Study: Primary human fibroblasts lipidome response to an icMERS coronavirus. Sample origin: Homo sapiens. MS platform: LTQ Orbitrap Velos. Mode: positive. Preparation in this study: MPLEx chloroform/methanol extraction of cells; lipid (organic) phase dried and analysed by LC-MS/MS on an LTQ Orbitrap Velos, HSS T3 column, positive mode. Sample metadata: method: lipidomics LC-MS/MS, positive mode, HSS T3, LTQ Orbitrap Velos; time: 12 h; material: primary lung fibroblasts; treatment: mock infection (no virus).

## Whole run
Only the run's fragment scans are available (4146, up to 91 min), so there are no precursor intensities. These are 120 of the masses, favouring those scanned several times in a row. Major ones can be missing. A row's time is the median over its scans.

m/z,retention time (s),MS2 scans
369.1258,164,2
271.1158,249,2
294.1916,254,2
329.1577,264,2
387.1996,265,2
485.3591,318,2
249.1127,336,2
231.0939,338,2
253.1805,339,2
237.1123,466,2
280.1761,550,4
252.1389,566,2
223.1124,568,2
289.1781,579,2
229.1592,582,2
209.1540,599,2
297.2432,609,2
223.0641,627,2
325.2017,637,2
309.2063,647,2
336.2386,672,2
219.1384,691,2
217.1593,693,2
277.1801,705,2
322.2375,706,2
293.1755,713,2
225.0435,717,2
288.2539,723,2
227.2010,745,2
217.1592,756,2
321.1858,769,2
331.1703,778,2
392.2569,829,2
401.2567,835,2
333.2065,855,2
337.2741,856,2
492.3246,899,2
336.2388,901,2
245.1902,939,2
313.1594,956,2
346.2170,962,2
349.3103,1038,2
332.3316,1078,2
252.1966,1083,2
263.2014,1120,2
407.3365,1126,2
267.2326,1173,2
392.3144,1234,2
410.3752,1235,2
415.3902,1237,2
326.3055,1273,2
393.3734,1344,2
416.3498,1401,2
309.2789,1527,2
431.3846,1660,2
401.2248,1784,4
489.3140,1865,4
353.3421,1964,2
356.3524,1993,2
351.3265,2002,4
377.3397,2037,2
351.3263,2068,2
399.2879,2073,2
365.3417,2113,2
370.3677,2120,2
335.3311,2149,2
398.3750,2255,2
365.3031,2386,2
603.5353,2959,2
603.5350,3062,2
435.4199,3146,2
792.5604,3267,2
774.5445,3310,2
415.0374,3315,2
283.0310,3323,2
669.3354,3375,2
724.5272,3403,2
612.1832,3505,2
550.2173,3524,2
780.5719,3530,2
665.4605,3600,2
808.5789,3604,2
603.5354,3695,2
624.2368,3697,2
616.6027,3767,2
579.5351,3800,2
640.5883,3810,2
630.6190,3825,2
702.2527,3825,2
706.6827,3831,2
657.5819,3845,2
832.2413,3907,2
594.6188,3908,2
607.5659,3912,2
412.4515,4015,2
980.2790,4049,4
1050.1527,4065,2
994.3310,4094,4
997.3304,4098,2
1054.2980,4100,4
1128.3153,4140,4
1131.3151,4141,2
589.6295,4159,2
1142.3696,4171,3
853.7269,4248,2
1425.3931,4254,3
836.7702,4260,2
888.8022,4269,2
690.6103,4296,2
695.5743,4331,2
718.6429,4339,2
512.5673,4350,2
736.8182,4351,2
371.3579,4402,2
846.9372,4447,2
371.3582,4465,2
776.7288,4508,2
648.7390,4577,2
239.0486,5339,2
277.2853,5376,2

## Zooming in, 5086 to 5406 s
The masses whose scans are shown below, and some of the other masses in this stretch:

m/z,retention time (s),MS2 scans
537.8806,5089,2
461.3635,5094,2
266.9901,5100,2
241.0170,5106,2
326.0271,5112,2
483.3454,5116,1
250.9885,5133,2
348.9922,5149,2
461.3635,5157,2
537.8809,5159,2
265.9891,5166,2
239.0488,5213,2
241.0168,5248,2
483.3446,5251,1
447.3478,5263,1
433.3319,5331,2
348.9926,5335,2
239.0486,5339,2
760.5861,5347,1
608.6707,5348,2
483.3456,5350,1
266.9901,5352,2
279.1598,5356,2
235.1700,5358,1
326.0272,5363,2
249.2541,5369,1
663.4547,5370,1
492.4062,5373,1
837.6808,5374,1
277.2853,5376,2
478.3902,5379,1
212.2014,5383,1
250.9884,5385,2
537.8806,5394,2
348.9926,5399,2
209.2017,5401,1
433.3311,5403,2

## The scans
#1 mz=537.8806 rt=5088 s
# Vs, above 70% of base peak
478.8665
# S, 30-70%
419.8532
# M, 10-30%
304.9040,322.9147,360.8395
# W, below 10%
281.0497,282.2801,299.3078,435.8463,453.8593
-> Likely inorganic or metal-containing ion. Confidence 0.80.

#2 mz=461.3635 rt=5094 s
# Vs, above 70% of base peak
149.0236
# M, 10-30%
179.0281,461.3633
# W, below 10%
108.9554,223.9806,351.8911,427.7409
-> C29H49O4+; most likely C29H48O4 as [M+H]+. No structure assigned. Confidence 0.84.
Peaks: 149.0236 C8H5O3+; 461.3633 C29H49O4+ precursor
Ranked candidates for C29H48O4 [M+H]+: 15% 1-O-decyl 2-O-undecyl benzene-1,2-dicarboxylate, CCCCCCCCCCCOC(=O)c1ccccc1C(=O)OCCCCCCCCCC; 5% 2-henicosoxycarbonylbenzoic acid, CCCCCCCCCCCCCCCCCCCCCOC(=O)c1ccccc1C(=O)O; 4% 1-O-octyl 2-O-tridecyl benzene-1,2-dicarboxylate, CCCCCCCCCCCCCOC(=O)c1ccccc1C(=O)OCCCCCCCC; 76% something else

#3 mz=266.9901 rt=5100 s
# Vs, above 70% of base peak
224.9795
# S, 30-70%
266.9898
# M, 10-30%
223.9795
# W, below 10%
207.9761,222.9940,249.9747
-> Likely inorganic or metal-containing ion. Confidence 0.80.

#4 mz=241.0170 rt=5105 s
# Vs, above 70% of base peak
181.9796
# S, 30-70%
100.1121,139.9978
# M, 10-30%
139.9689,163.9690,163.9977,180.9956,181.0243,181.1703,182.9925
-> Likely calcium adduct ion: CaC4H13N2O5S+. Confidence 0.69.

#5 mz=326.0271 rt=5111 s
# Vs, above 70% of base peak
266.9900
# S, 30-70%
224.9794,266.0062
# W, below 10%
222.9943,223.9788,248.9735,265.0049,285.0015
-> Mass differences fit C2H4O2 to 266.0062. Candidate ion formulas, none certain: C12H12N3O4S2+ 0.77. The first would be C12H11N3O4S2 as [M+H]+. Assuming C12H12N3O4S2+: assigned ions: 266.9900 C10H7N2O3S2+, 266.0062 C10H8N3O2S2+, 224.9794 C8H5N2O2S2+, 223.9788 C4H6N3O4S2+.

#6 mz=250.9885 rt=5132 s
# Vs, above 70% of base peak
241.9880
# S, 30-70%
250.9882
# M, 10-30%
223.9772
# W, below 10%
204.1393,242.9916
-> Likely inorganic or metal-containing ion. Confidence 0.80.

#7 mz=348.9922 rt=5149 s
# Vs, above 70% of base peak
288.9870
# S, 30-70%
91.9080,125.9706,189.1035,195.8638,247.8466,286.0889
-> Likely inorganic or metal-containing ion. Confidence 0.65.

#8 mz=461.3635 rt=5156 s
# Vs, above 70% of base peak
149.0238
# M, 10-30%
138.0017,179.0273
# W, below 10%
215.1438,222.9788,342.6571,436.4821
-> C29H49O4+; most likely C29H48O4 as [M+H]+. No structure assigned. Confidence 0.85.
Peaks: 149.0238 C8H5O3+; 215.1438 C15H19O+
Ranked candidates for C29H48O4 [M+H]+: 15% 1-O-decyl 2-O-undecyl benzene-1,2-dicarboxylate, CCCCCCCCCCCOC(=O)c1ccccc1C(=O)OCCCCCCCCCC; 5% 2-henicosoxycarbonylbenzoic acid, CCCCCCCCCCCCCCCCCCCCCOC(=O)c1ccccc1C(=O)O; 4% 1-O-octyl 2-O-tridecyl benzene-1,2-dicarboxylate, CCCCCCCCCCCCCOC(=O)c1ccccc1C(=O)OCCCCCCCC; 76% something else

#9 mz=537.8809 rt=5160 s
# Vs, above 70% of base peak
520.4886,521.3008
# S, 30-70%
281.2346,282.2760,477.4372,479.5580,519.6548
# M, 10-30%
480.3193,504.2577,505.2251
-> Likely inorganic or metal-containing ion. A better scan would help confirm this. Confidence 0.78.

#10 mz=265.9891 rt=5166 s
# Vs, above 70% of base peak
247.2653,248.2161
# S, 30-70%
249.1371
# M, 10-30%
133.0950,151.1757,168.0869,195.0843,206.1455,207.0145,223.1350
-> Likely inorganic or metal-containing ion. A better scan would help confirm this. Confidence 0.78.

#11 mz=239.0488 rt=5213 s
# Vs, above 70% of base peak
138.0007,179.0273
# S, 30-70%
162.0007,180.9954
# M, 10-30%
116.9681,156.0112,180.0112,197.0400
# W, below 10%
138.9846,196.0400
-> Best formula C10H10N2O3S as [M+H]+; not identified further.
Peaks: 138.0007 C6H4NOS+; 156.0112 C6H6NO2S+; 179.0273 C8H7N2OS+; 180.0112 C8H6NO2S+; 180.9954 C8H5O3S+

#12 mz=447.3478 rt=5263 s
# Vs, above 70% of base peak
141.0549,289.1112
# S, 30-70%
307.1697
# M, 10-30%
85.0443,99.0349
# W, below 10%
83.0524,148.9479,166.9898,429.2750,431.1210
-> Tentative composition C28H47O4+. A better scan would help confirm this. Much of the strong signal is not assigned to this ion.

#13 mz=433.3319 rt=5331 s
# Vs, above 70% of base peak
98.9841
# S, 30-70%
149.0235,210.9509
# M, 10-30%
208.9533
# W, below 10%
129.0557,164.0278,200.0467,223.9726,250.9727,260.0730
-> Tentative composition C27H45O4+. A better scan would help confirm this. Much of the strong signal is not assigned to this ion.

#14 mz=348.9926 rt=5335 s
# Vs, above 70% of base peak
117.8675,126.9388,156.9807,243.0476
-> Likely inorganic or metal-containing ion. Confidence 0.65.

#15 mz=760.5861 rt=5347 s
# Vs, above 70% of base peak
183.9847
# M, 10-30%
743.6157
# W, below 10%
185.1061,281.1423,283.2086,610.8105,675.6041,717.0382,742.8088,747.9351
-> Tentative composition C42H83NO8P+. A better scan would help confirm this. Much of the strong signal is not assigned to this ion.

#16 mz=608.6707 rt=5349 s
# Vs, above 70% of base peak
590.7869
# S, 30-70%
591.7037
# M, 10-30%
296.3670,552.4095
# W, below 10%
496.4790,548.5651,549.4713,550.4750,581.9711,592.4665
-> Likely inorganic or metal-containing ion. Confidence 0.80.

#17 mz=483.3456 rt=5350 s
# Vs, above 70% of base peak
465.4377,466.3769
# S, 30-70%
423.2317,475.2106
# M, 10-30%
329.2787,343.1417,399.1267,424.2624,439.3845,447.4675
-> Tentative composition C29H48NaO4+. This ion alone may not settle the call. Much of the strong signal is not assigned to this ion.

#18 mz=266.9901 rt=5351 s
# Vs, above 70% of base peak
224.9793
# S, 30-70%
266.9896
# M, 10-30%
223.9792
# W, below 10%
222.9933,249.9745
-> Likely inorganic or metal-containing ion. Confidence 0.80.

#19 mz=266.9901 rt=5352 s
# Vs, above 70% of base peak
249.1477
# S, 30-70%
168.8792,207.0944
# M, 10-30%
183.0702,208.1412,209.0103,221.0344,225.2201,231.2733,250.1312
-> Likely inorganic or metal-containing ion. A better scan would help confirm this. Confidence 0.78.

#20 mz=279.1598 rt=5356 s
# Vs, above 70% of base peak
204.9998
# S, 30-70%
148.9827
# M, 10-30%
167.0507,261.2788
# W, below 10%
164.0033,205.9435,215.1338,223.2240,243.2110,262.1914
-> Composition C16H23O4+; not identified further. A better scan would help confirm this. Much of the strong signal is not assigned to this ion.

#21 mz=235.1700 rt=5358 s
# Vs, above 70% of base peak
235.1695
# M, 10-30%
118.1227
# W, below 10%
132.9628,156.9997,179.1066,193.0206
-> Mass differences fit C4H8 to 179.1066.

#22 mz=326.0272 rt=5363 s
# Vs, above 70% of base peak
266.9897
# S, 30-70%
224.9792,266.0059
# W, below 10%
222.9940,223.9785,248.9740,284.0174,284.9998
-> Mass differences fit C2H4O2 to 266.0059. Candidate ion formulas, none certain: C14H7F3NO5+ 0.35.

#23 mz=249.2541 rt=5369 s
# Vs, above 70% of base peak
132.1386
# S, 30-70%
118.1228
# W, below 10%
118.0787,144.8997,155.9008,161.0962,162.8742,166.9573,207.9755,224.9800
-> Small ions: 132.1386 C7H18NO+, 118.1228 C6H16NO+.

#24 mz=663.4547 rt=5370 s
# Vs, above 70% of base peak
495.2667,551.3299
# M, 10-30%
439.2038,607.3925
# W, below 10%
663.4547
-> [M+H]+ of C42H63O4P, probably Tris(2,4-di-tert-butylphenyl)phosphate, CC(C)(C)c1ccc(OP(=O)(Oc2ccc(C(C)(C)C)cc2C(C)(C)C)Oc2ccc(C(C)(C)C)cc2C(C)(C)C)c(C(C)(C)C)c1. Confidence 0.80. Likely class: Organic phosphoric acids and derivatives.
Peaks: 439.2038 C26H32O4P+; 495.2667 C30H40O4P+; 551.3299 C34H48O4P+; 607.3925 C38H56O4P+; 663.4547 C42H64O4P+ precursor
Ranked candidates for C42H63O4P [M+H]+: 80% Tris(2,4-di-tert-butylphenyl)phosphate, CC(C)(C)c1ccc(OP(=O)(Oc2ccc(C(C)(C)C)cc2C(C)(C)C)Oc2ccc(C(C)(C)C)cc2C(C)(C)C)c(C(C)(C)C)c1; 4% tris(3,5-ditert-butylphenyl) phosphate, CC(C)(C)c1cc(OP(=O)(Oc2cc(C(C)(C)C)cc(C(C)(C)C)c2)Oc2cc(C(C)(C)C)cc(C(C)(C)C)c2)cc(C(C)(C)C)c1; 16% something else

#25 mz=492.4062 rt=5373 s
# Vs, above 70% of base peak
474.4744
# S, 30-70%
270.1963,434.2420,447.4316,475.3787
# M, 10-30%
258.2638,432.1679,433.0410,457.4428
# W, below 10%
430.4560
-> Tentative composition C30H54NO4+. A better scan would help confirm this. Much of the strong signal is not assigned to this ion.

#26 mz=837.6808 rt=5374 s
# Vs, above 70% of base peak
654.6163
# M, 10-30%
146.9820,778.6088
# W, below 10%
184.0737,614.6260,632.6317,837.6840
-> Likely the lipid SM 42:1;O2 (C47H95N2O6P, [M+Na]+). Confidence 0.83.
Peaks: 146.9820 C2H5NaO4P+; 778.6088 C44H86NNaO6P+; 837.6840 C47H95N2NaO6P+ precursor

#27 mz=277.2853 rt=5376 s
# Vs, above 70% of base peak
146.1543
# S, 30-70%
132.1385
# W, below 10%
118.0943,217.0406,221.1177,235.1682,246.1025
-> Small ions: 146.1543 C8H20NO+, 132.1385 C7H18NO+.

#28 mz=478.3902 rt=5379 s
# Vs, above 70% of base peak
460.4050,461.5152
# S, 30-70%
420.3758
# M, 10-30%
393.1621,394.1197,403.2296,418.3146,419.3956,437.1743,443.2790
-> Tentative composition C29H52NO4+. Much of the strong signal is not assigned to this ion.

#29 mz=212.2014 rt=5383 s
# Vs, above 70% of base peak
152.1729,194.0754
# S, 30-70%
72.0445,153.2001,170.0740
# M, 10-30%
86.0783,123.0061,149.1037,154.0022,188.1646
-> C13H26NO+; most likely C13H25NO as [M+H]+. No structure assigned. Much of the strong signal is not assigned to this ion.

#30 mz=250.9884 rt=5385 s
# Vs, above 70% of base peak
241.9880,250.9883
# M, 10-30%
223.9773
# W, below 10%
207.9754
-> Likely inorganic or metal-containing ion. A better scan would help confirm this. Confidence 0.78.

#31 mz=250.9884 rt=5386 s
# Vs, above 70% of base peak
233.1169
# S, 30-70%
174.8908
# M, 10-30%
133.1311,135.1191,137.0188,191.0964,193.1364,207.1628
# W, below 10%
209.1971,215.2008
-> Likely inorganic or metal-containing ion. A better scan would help confirm this. Confidence 0.78.

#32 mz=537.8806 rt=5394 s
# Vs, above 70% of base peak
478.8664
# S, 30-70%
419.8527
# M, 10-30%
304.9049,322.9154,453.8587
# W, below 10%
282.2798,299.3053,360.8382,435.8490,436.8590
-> Likely inorganic or metal-containing ion. Confidence 0.80.

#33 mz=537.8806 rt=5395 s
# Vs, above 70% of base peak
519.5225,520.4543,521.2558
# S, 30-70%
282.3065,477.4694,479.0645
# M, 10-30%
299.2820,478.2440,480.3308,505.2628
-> Likely inorganic or metal-containing ion. A better scan would help confirm this. Confidence 0.78.

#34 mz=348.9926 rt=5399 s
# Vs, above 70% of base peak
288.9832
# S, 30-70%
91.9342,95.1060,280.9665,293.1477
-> Likely inorganic or metal-containing ion. Confidence 0.65.

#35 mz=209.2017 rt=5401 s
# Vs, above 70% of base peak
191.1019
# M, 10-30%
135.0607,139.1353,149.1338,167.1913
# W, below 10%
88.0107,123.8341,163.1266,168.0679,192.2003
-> Composition C13H25N2+; not identified further. A better scan would help confirm this. Much of the strong signal is not assigned to this ion.

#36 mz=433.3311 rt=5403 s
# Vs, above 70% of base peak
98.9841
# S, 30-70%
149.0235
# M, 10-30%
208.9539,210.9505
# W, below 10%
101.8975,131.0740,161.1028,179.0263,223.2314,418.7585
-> Tentative composition C27H45O4+. Much of the strong signal is not assigned to this ion.

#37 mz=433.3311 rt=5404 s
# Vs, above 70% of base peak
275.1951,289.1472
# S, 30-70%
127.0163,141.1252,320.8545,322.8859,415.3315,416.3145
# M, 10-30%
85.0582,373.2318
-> Tentative composition C27H45O4+. A better scan would help confirm this. Much of the strong signal is not assigned to this ion.

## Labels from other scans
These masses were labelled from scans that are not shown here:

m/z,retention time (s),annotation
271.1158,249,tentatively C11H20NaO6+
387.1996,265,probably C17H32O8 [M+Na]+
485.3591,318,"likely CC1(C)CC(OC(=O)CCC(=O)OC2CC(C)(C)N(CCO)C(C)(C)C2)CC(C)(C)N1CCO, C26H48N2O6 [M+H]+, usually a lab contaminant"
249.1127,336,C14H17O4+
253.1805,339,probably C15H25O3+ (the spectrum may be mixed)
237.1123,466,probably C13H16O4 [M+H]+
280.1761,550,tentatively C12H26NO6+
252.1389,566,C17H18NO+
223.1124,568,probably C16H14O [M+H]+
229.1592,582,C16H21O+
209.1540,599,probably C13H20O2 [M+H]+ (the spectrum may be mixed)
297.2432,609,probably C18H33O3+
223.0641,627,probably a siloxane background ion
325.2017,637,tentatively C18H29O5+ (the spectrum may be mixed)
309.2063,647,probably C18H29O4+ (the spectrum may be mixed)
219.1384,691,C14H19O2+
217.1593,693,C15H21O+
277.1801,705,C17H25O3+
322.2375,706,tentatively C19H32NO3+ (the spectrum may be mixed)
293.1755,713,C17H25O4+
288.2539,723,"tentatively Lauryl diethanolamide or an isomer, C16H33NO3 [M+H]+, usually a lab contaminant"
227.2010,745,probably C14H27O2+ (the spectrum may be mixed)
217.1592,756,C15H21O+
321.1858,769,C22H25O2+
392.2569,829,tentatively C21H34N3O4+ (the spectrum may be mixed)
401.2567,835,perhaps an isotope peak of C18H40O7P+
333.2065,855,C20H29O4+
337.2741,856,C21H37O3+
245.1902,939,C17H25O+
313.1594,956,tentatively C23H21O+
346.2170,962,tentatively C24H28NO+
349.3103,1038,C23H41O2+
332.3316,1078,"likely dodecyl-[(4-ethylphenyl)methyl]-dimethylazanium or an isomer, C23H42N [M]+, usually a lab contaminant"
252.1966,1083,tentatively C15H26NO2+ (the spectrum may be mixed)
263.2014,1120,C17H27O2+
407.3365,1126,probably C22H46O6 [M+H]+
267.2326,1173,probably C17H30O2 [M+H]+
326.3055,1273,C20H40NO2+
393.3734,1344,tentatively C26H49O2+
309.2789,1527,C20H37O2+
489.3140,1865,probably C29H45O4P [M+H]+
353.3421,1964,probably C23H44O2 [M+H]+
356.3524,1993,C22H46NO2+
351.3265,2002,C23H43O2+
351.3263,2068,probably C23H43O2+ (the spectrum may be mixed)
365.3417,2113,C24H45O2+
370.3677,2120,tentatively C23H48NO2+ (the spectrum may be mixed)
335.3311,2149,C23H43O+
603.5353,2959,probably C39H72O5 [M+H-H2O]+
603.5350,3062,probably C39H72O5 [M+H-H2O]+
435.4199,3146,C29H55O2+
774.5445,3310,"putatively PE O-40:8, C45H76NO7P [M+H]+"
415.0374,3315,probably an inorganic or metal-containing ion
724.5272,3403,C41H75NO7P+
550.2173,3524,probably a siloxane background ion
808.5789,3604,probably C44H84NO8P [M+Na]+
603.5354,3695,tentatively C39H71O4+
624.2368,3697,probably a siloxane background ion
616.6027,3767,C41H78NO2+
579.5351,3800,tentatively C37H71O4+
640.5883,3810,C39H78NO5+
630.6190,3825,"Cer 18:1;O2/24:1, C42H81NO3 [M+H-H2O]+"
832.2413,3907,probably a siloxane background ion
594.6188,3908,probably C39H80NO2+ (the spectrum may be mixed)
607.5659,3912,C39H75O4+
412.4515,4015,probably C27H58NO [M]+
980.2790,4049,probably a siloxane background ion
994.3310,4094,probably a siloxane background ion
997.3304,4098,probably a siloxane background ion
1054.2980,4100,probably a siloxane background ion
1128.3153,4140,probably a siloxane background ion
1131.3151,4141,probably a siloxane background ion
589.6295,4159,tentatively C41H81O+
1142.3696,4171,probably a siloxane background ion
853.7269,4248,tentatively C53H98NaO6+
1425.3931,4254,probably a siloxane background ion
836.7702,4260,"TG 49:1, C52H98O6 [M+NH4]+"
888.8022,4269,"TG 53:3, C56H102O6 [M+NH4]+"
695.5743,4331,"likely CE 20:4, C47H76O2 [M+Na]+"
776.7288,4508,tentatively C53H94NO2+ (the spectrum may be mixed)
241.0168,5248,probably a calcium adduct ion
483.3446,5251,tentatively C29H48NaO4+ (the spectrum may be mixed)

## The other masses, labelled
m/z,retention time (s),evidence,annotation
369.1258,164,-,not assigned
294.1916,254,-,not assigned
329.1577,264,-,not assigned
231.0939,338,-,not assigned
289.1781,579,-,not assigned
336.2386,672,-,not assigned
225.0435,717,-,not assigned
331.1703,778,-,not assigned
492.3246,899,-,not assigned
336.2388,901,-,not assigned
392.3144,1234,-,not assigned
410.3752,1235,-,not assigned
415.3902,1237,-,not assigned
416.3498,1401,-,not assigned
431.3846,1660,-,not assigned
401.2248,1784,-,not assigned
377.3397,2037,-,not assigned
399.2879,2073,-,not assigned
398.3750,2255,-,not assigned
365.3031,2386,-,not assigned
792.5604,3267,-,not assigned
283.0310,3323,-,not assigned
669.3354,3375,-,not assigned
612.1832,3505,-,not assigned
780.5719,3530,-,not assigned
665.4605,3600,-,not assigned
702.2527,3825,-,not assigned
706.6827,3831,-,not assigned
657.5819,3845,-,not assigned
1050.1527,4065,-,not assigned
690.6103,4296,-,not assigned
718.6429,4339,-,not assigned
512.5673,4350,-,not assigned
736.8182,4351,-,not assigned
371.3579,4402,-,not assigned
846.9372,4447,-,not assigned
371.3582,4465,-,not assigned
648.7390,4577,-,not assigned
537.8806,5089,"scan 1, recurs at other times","probably an inorganic or metal-containing ion (perhaps background, or a peak's tail)"
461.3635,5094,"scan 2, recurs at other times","probably C29H48O4 [M+H]+ (perhaps background, or a peak's tail)"
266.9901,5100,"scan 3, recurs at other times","probably an inorganic or metal-containing ion (perhaps background, or a peak's tail)"
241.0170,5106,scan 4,probably a calcium adduct ion
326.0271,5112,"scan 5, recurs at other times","not assigned (perhaps background, or a peak's tail)"
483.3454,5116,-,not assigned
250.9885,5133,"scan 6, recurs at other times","probably an inorganic or metal-containing ion (perhaps background, or a peak's tail)"
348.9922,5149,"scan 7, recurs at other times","probably an inorganic or metal-containing ion (perhaps background, or a peak's tail)"
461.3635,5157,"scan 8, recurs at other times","probably C29H48O4 [M+H]+ (perhaps background, or a peak's tail)"
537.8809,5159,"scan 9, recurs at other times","probably an inorganic or metal-containing ion (perhaps background, or a peak's tail)"
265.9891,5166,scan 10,probably an inorganic or metal-containing ion
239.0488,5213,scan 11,probably C10H10N2O3S [M+H]+
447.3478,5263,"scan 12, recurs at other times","tentatively C28H47O4+ (the spectrum may be mixed) (perhaps background, or a peak's tail)"
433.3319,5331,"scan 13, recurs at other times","tentatively C27H45O4+ (the spectrum may be mixed) (perhaps background, or a peak's tail)"
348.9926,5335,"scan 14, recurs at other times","probably an inorganic or metal-containing ion (perhaps background, or a peak's tail)"
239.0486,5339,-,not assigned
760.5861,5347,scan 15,tentatively C42H83NO8P+ (the spectrum may be mixed)
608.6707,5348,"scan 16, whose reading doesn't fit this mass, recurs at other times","not assigned (perhaps background, or a peak's tail)"
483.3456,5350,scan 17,tentatively C29H48NaO4+ (the spectrum may be mixed)
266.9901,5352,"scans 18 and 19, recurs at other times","probably an inorganic or metal-containing ion (perhaps background, or a peak's tail)"
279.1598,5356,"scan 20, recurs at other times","probably C16H23O4+ (the spectrum may be mixed) (perhaps background, or a peak's tail)"
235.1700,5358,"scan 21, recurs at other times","not assigned (perhaps background, or a peak's tail)"
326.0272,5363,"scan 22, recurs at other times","not assigned (perhaps background, or a peak's tail)"
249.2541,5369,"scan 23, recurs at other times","not assigned (perhaps background, or a peak's tail)"
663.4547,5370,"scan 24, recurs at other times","likely Tris(2,4-di-tert-butylphenyl)phosphate, C42H63O4P [M+H]+, usually a lab contaminant (perhaps background, or a peak's tail)"
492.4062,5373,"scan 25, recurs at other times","tentatively C30H54NO4+ (the spectrum may be mixed) (perhaps background, or a peak's tail)"
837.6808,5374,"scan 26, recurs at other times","likely SM 42:1;O2, C47H95N2O6P [M+Na]+ (perhaps background, or a peak's tail)"
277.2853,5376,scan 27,not assigned
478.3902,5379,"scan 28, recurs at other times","tentatively C29H52NO4+ (the spectrum may be mixed) (perhaps background, or a peak's tail)"
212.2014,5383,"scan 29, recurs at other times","probably C13H25NO [M+H]+ (the spectrum may be mixed) (perhaps background, or a peak's tail)"
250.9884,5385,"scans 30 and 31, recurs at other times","probably an inorganic or metal-containing ion (perhaps background, or a peak's tail)"
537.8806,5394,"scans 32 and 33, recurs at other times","probably an inorganic or metal-containing ion (perhaps background, or a peak's tail)"
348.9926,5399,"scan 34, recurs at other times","probably an inorganic or metal-containing ion (perhaps background, or a peak's tail)"
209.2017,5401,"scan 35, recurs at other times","probably C13H25N2+ (the spectrum may be mixed) (perhaps background, or a peak's tail)"
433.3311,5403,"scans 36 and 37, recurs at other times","tentatively C27H45O4+ (the spectrum may be mixed) (perhaps background, or a peak's tail)"